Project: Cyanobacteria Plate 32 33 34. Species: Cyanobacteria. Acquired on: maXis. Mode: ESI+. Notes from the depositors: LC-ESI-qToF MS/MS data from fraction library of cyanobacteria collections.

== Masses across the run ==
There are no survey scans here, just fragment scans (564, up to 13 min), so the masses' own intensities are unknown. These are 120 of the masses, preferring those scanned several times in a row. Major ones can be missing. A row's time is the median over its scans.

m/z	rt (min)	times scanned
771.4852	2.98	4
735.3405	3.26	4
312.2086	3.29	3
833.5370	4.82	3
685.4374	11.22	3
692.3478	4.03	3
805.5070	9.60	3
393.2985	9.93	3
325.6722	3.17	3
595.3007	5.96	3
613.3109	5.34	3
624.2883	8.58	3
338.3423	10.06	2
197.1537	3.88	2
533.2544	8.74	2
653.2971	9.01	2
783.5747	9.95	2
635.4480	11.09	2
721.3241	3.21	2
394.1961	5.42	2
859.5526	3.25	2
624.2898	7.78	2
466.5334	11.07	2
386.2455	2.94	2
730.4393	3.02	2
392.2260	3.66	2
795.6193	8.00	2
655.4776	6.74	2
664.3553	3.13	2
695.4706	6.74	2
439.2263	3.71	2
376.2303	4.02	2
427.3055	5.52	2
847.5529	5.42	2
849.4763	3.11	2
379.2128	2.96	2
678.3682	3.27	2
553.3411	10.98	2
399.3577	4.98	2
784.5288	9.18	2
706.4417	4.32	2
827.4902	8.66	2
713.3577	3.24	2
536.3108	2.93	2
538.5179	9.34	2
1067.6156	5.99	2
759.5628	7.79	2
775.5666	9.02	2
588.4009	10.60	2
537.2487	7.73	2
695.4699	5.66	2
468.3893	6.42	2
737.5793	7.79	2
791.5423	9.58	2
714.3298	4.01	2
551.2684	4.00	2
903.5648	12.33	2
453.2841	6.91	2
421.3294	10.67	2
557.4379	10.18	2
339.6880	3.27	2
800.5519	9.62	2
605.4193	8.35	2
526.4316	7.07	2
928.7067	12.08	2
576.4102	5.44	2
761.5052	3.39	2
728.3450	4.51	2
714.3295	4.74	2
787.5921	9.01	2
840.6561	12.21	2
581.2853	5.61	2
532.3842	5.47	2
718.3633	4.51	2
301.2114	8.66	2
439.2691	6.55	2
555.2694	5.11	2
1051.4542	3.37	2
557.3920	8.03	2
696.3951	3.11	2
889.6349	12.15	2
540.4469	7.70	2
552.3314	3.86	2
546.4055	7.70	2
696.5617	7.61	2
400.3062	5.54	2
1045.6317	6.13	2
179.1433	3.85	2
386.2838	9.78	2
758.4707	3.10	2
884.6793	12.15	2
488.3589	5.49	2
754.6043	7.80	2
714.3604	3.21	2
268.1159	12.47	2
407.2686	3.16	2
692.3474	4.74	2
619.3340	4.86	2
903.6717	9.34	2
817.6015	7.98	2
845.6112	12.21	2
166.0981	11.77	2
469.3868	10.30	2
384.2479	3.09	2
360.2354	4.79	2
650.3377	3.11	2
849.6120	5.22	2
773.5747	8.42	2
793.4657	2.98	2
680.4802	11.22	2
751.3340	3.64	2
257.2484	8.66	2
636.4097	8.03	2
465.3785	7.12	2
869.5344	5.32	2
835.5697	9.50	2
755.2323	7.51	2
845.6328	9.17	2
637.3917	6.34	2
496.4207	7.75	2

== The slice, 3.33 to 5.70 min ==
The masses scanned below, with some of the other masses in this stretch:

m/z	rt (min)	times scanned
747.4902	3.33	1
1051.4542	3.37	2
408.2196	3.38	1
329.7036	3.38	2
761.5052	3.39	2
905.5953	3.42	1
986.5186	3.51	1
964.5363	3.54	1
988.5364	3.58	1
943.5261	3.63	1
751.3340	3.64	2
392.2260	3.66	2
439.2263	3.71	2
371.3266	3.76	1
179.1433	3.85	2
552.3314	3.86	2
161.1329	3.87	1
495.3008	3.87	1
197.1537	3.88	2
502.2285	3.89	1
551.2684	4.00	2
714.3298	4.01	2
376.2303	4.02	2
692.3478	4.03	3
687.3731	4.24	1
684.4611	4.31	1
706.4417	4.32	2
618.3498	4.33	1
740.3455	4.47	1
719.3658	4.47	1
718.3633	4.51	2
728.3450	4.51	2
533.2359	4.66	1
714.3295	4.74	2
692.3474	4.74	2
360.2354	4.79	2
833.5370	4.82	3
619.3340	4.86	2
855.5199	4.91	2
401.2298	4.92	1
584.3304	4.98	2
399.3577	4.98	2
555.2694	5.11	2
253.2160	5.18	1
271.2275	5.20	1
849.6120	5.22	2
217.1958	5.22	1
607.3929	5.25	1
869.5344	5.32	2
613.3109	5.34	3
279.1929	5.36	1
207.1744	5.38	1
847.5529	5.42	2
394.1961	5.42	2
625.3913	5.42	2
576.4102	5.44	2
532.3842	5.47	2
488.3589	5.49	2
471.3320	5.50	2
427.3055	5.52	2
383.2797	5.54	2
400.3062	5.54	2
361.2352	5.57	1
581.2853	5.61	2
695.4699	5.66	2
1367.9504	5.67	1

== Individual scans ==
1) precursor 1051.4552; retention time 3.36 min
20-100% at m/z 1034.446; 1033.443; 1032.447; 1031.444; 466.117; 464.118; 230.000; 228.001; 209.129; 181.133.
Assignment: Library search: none. No formula scored well. Losses from the precursor: H2O to 1033.443, HF to 1031.444.

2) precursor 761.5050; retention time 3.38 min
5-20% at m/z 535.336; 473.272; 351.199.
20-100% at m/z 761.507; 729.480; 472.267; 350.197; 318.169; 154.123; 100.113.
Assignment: Ion C41H69N4O9+, likely [M+H]+ of C41H68N4O9; structure open. Estimated probability 0.85.
Peaks: m/z 100.113 C6H14N+; m/z 154.123 C9H16NO+; m/z 318.169 C18H24NO4+; m/z 350.197 C19H28NO5+; m/z 473.272 C24H41O9+; m/z 729.480 C40H65N4O8+; m/z 761.507 C41H69N4O9+ (precursor)
Possible structures for C41H68N4O9 [M+H]+ (probability): CCC(C)C(C(CC(=O)N1CCCC1C(OC)C(C)C(=O)OC(Cc1ccccc1)C(=O)OC)OC)N(C)C(=O)C(NC(=O)C(C(C)C)N(C)C)C(C)C (in silico) 0.16; not listed 0.84

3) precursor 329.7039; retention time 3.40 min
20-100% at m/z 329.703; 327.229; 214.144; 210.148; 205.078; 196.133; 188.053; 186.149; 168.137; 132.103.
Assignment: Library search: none. No formula scored well.

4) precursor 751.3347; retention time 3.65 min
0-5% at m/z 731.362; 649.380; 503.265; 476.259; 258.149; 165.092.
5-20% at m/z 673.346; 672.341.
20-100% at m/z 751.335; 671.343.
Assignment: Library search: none. No formula scored well.

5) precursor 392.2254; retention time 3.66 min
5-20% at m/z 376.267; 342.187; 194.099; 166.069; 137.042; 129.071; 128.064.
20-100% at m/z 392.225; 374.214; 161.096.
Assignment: Ion formula probably C22H34NO3S+.

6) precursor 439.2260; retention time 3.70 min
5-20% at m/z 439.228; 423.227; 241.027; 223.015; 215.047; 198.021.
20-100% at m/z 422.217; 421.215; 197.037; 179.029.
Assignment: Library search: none. No formula scored well. Losses from the precursor: H2O to 421.215.

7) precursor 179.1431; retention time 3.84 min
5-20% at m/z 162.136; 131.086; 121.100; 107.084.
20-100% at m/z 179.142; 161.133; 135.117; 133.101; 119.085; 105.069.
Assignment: The ion is C12H19O+. Estimated probability 1.00.
Peaks: m/z 105.069 C8H9+; m/z 119.085 C9H11+; m/z 131.086 C10H11+; m/z 133.101 C10H13+; m/z 135.117 C10H15+; m/z 161.133 C12H17+; m/z 179.142 C12H19O+ (precursor)

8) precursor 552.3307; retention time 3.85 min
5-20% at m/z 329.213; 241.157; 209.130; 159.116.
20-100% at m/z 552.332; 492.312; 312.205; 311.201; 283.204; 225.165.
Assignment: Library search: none. No formula scored well. Low-mass fragments fit 159.116 C12H15+.

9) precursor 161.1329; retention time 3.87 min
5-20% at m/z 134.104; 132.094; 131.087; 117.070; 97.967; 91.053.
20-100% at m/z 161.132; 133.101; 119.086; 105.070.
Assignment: The ion is C12H17+. Estimated probability 0.99.
Peaks: m/z 91.053 C7H7+; m/z 105.070 C8H9+; m/z 117.070 C9H9+; m/z 119.086 C9H11+; m/z 132.094 C10H12+•; m/z 133.101 C10H13+; m/z 161.132 C12H17+ (precursor)

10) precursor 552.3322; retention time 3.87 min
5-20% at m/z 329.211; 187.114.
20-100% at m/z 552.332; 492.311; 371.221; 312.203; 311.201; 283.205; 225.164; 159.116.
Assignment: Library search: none. No formula scored well. Losses from the precursor: C2H4O2 to 492.311.

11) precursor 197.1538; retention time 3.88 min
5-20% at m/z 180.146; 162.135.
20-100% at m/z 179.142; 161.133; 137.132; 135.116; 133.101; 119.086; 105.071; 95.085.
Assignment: The ion is C12H21O2+. Estimated probability 1.00.
Peaks: m/z 95.085 C7H11+; m/z 105.071 C8H9+; m/z 119.086 C9H11+; m/z 133.101 C10H13+; m/z 135.116 C10H15+; m/z 137.132 C10H17+; m/z 161.133 C12H17+; m/z 179.142 C12H19O+

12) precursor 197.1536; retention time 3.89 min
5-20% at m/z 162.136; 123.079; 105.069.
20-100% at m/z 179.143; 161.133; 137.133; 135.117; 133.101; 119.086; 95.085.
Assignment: The ion is C12H21O2+. Estimated probability 1.00.
Peaks: m/z 95.085 C7H11+; m/z 105.069 C8H9+; m/z 119.086 C9H11+; m/z 133.101 C10H13+; m/z 135.117 C10H15+; m/z 137.133 C10H17+; m/z 161.133 C12H17+; m/z 179.143 C12H19O+

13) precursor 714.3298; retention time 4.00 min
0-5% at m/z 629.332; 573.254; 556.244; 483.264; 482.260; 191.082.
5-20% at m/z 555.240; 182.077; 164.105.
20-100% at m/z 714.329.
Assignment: Ion C37H49N5NaO6S+, likely [M+Na]+ of C37H49N5O6S; structure open. A better scan would help confirm this. Estimated probability 0.72.
Peaks: m/z 164.105 C8H15NNaO+; m/z 182.077 C4H12N3O5+; m/z 714.329 C37H49N5NaO6S+ (precursor)

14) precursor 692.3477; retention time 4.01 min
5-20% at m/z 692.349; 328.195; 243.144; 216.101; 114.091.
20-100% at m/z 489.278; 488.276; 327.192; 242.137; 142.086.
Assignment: Elutes with scan 13, and the two masses fit one molecule, C37H49N5O6S, as [M+Na]+ there and [M+H]+ here. So this ion is probably C37H50N5O6S+.
Peaks: m/z 114.091 C6H12NO+; m/z 142.086 C7H12NO2+; m/z 216.101 C13H14NO2+; m/z 242.137 C12H20NO4+; m/z 327.192 C16H27N2O5+; m/z 692.349 C37H50N5O6S+ (precursor)

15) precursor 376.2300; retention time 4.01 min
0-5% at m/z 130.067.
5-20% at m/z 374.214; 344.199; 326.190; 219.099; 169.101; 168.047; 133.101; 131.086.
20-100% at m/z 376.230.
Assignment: Ion formula probably C22H31FNO3+. Estimated probability 0.57.
Peaks: m/z 130.067 C6H9FNO+; m/z 133.101 C10H13+; m/z 169.101 C13H13+; m/z 326.190 C21H25FNO+; m/z 376.230 C22H31FNO3+ (precursor)
Possible structures for C22H30FNO3 [M+H]+ (probability): COC1C=CC(C2C=C(CF)C(C3C=NCCC3)=CC2)C(CCC(=O)O)C1 0.46; not listed 0.54

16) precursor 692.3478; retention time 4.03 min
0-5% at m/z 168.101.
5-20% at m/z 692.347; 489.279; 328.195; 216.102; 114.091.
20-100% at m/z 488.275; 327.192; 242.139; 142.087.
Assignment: Comes out with scan 13, and the two masses fit one molecule, C37H49N5O6S, as [M+Na]+ there and [M+H]+ here. So this ion is probably C37H50N5O6S+.
Peaks: m/z 114.091 C6H12NO+; m/z 142.087 C7H12NO2+; m/z 168.101 C9H14NO2+; m/z 216.102 C13H14NO2+; m/z 327.192 C16H27N2O5+; m/z 692.347 C37H50N5O6S+ (precursor)

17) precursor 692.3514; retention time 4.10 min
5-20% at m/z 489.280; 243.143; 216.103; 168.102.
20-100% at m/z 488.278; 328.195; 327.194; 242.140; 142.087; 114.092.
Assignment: Appears at about the same time as scan 13, and together they fit one molecule, C37H49N5O6S, as [M+Na]+ there and [M+H]+ here. The ion is then C37H50N5O6S+.
Peaks: m/z 114.092 C6H12NO+; m/z 168.102 C9H14NO2+; m/z 216.103 C13H14NO2+

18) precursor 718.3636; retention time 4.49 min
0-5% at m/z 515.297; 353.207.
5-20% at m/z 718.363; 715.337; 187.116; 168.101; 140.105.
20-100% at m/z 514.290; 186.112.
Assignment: Best formula C40H44FN9O3 as [M+H]+; not identified further.
Peaks: m/z 186.112 C9H16NO3+; m/z 718.363 C40H45FN9O3+ (precursor)

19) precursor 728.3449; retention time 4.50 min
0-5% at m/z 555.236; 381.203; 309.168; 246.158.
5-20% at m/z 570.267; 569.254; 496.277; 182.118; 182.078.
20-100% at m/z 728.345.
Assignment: Ion formula probably C41H47N5NaO6+. A better scan would help confirm this. Estimated probability 0.65.
Peaks: m/z 182.118 C10H16NO2+; m/z 246.158 C12H21N3NaO+; m/z 728.345 C41H47N5NaO6+ (precursor)

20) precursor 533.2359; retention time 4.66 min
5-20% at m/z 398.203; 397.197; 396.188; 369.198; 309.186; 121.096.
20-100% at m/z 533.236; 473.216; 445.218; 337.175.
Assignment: Ion formula probably C26H38NaO10+. Estimated probability 0.60.
Peaks: m/z 309.186 C21H25O2+; m/z 337.175 C20H26NaO3+; m/z 396.188 C22H29NaO5+•; m/z 397.197 C22H30NaO5+; m/z 445.218 C23H34NaO7+; m/z 533.236 C26H38NaO10+ (precursor)

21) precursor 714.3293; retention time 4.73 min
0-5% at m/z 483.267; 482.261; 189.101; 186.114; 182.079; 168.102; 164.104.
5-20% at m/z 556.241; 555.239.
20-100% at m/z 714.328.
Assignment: Ion C37H49N5NaO6S+, likely [M+Na]+ of C37H49N5O6S; structure open. Estimated probability 0.74.
Peaks: m/z 168.102 C9H14NO2+; m/z 182.079 C7H13NNaO3+; m/z 186.114 C12H14N2+•; m/z 714.328 C37H49N5NaO6S+ (precursor)

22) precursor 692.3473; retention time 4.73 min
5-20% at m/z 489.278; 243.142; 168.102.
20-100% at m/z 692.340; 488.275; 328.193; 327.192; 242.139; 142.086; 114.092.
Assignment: Comes out with scan 21, and the two masses fit one molecule, C37H49N5O6S, as [M+Na]+ there and [M+H]+ here. The ion is then C37H50N5O6S+.
Peaks: m/z 114.092 C6H12NO+; m/z 142.086 C7H12NO2+; m/z 168.102 C9H14NO2+; m/z 327.192 C16H27N2O5+; m/z 692.340 C37H50N5O6S+ (precursor)

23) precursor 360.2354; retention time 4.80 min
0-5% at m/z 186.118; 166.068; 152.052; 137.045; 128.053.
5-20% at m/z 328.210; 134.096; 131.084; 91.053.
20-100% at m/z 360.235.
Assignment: Ion formula probably C22H34NOS+. Estimated probability 0.54.
Peaks: m/z 128.053 C6H10NS+; m/z 134.096 C9H12N+; m/z 152.052 C8H10NS+; m/z 166.068 C9H12NS+; m/z 328.210 C21H30NS+; m/z 360.235 C22H34NOS+ (precursor)
Possible structures for C22H33NOS [M+H]+ (probability): Curacin D, C=CCC(CCC=CC=CCCC=CC1CSC(C2CC2C)=N1)OC 0.40; C=CCC(CCC(C)=CC=CCCC=CC1CSC(C2CC2)=N1)OC 0.04; not listed 0.56

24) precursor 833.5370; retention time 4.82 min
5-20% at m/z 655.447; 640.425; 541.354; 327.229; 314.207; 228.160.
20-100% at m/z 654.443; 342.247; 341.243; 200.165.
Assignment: Ion C43H73N6O10+, likely [M+H]+ of C43H72N6O10; structure open. Estimated probability 0.85.
Peaks: m/z 200.165 C11H22NO2+; m/z 228.160 C12H22NO3+; m/z 314.207 C15H28N3O4+

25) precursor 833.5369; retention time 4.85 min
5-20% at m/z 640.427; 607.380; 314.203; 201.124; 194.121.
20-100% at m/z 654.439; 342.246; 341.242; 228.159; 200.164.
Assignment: Ion C43H73N6O10+, likely [M+H]+ of C43H72N6O10; structure open. Estimated probability 0.84.
Peaks: m/z 200.164 C11H22NO2+; m/z 201.124 C9H17N2O3+; m/z 228.159 C12H22NO3+; m/z 314.203 C10H28N5O6+; m/z 341.242 C18H33N2O4+; m/z 640.427 C32H58N5O8+

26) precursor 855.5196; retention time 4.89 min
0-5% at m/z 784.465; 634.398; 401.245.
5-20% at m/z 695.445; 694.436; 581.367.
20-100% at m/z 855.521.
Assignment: Ion C43H72N6NaO10+, likely [M+Na]+ of C43H72N6O10; structure open. This ion alone may not settle the call. Estimated probability 0.80.

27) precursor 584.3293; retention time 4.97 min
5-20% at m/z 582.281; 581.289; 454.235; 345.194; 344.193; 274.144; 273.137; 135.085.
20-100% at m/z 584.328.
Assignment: Ion formula probably C30H47N3NaO7+. A better scan would help confirm this. Estimated probability 0.72.
Peaks: m/z 274.144 C16H20NO3+; m/z 344.193 C17H27N3NaO3+; m/z 345.194 C21H26N2NaO+; m/z 584.328 C30H47N3NaO7+ (precursor)

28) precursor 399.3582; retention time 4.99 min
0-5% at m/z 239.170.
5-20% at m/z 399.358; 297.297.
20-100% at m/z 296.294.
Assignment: Ion C23H47N2O3+, likely [M+H]+ of C23H46N2O3; structure open. A better scan would help confirm this. Estimated probability 0.77.
Peaks: m/z 296.294 C19H38NO+; m/z 399.358 C23H47N2O3+ (precursor)
Possible structures for C23H46N2O3 [M+H]+ (probability): pendecamaine, CCCCCCCCCCCCCCCC(=O)NCCC[N+](C)(C)CC(=O)[O-] 0.44; not listed 0.56

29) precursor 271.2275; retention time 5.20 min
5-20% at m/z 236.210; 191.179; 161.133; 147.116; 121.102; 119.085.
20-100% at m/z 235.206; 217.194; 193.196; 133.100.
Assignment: Ion formula probably C16H31O3+. Estimated probability 0.81.
Peaks: m/z 119.085 C9H11+; m/z 121.102 C9H13+; m/z 133.100 C10H13+; m/z 147.116 C11H15+; m/z 191.179 C14H23+; m/z 193.196 C14H25+; m/z 217.194 C16H25+; m/z 235.206 C16H27O+

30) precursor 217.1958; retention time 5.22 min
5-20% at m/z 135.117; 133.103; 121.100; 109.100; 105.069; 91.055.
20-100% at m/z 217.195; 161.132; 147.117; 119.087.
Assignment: The ion is C16H25+. Estimated probability 1.00.
Peaks: m/z 91.055 C7H7+; m/z 105.069 C8H9+; m/z 109.100 C8H13+; m/z 119.087 C9H11+; m/z 135.117 C10H15+; m/z 147.117 C11H15+; m/z 161.132 C12H17+; m/z 217.195 C16H25+ (precursor)

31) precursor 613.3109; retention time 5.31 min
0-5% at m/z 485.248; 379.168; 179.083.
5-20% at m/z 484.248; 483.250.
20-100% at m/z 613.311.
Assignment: The ion is C32H42N6NaO5+. Estimated probability 0.91.

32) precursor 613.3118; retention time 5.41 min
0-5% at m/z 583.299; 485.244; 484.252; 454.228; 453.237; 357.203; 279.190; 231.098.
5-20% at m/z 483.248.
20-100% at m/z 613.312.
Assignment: Ion formula probably C32H42N6NaO5+. A better scan would help confirm this. Estimated probability 0.87.
Peaks: m/z 583.299 C31H40N6NaO4+; m/z 613.312 C32H42N6NaO5+ (precursor)

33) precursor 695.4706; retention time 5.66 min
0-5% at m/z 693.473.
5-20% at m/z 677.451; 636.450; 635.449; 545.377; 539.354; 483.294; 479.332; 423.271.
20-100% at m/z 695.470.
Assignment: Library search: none. No formula scored well. Losses from the precursor: C2H4O2 to 635.449.

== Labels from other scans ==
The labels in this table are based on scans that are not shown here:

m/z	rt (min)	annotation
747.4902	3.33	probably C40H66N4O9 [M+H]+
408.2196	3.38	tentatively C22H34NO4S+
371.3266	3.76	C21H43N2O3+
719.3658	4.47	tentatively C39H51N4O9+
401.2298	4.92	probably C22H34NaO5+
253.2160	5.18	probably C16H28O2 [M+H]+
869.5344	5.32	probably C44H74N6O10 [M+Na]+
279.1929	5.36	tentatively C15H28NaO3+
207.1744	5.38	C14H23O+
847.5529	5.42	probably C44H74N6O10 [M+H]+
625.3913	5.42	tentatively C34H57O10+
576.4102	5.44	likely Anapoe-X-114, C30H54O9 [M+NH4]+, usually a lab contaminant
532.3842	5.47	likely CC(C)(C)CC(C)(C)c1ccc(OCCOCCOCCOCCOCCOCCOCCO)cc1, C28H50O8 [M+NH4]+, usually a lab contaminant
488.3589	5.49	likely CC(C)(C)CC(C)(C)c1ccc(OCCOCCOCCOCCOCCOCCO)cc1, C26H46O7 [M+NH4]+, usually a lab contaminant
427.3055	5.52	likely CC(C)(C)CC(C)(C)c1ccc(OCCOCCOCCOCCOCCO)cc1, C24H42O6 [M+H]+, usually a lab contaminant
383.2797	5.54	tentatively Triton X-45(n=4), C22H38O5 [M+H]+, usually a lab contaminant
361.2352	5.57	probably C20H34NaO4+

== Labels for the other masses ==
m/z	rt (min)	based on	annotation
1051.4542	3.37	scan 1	not assigned
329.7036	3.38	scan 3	not assigned
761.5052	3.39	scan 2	probably C41H68N4O9 [M+H]+
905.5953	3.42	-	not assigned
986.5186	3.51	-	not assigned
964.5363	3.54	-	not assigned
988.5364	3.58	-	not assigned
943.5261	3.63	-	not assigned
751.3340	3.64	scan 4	not assigned
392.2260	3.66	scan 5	tentatively C22H34NO3S+
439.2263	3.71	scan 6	not assigned
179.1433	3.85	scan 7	C12H19O+
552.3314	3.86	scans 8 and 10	not assigned
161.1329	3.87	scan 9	C12H17+
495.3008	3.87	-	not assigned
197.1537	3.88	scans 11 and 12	C12H21O2+
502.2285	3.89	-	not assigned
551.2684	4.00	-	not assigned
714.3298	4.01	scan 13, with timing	probably [M+Na]+ of the molecule that gives 692.3478 (C37H49N5O6S)
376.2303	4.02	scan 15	tentatively C22H31FNO3+
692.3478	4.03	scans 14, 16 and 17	probably C37H49N5O6S [M+H]+
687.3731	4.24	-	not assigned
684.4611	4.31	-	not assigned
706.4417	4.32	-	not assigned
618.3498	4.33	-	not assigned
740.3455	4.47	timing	probably [M+Na]+ of the molecule that gives 718.3633 (C40H44FN9O3)
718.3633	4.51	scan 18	probably C40H44FN9O3 [M+H]+
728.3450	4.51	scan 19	tentatively C41H47N5NaO6+
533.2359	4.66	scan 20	tentatively C26H38NaO10+
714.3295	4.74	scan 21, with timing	probably [M+Na]+ of the molecule that gives 692.3474 (C37H49N5O6S)
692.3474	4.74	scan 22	probably C37H49N5O6S [M+H]+
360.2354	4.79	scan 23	tentatively C22H34NOS+
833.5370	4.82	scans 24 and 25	probably C43H72N6O10 [M+H]+
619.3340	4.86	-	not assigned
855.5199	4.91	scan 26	probably C43H72N6O10 [M+Na]+
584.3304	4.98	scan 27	tentatively C30H47N3NaO7+
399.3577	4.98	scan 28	probably C23H46N2O3 [M+H]+
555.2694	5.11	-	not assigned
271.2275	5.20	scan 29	tentatively C16H31O3+
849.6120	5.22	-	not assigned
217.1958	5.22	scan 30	C16H25+
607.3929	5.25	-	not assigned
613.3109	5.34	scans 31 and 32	C32H42N6NaO5+
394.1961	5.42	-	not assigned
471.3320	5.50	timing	probably [M+H]+ of the molecule that gives 488.3589 (C26H46O7), usually a lab contaminant
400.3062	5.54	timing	probably [M+NH4]+ of the molecule that gives 383.2797 (tentatively Triton X-45(n=4)), usually a lab contaminant
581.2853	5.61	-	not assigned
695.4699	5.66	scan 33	not assigned
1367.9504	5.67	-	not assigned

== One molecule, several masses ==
- At 4.03 min, 2 masses probably come from one molecule, C37H49N5O6S: 692.3478 [M+H]+ and 714.3298 [M+Na]+.
- At 4.51 min, 2 masses probably come from one molecule, C40H44FN9O3: 718.3633 [M+H]+ and 740.3455 [M+Na]+.
- At 4.74 min, 2 masses probably come from one molecule, C37H49N5O6S: 692.3474 [M+H]+ and 714.3295 [M+Na]+.
- At 5.49 min, 2 masses probably come from one molecule, likely CC(C)(C)CC(C)(C)c1ccc(OCCOCCOCCOCCOCCOCCO)cc1 (C26H46O7), usually a lab contaminant: 488.3589 [M+NH4]+ and 471.3320 [M+H]+.
- At 5.54 min, 2 masses probably come from one molecule, tentatively Triton X-45(n=4) (C22H38O5), usually a lab contaminant: 383.2797 [M+H]+ and 400.3062 [M+NH4]+.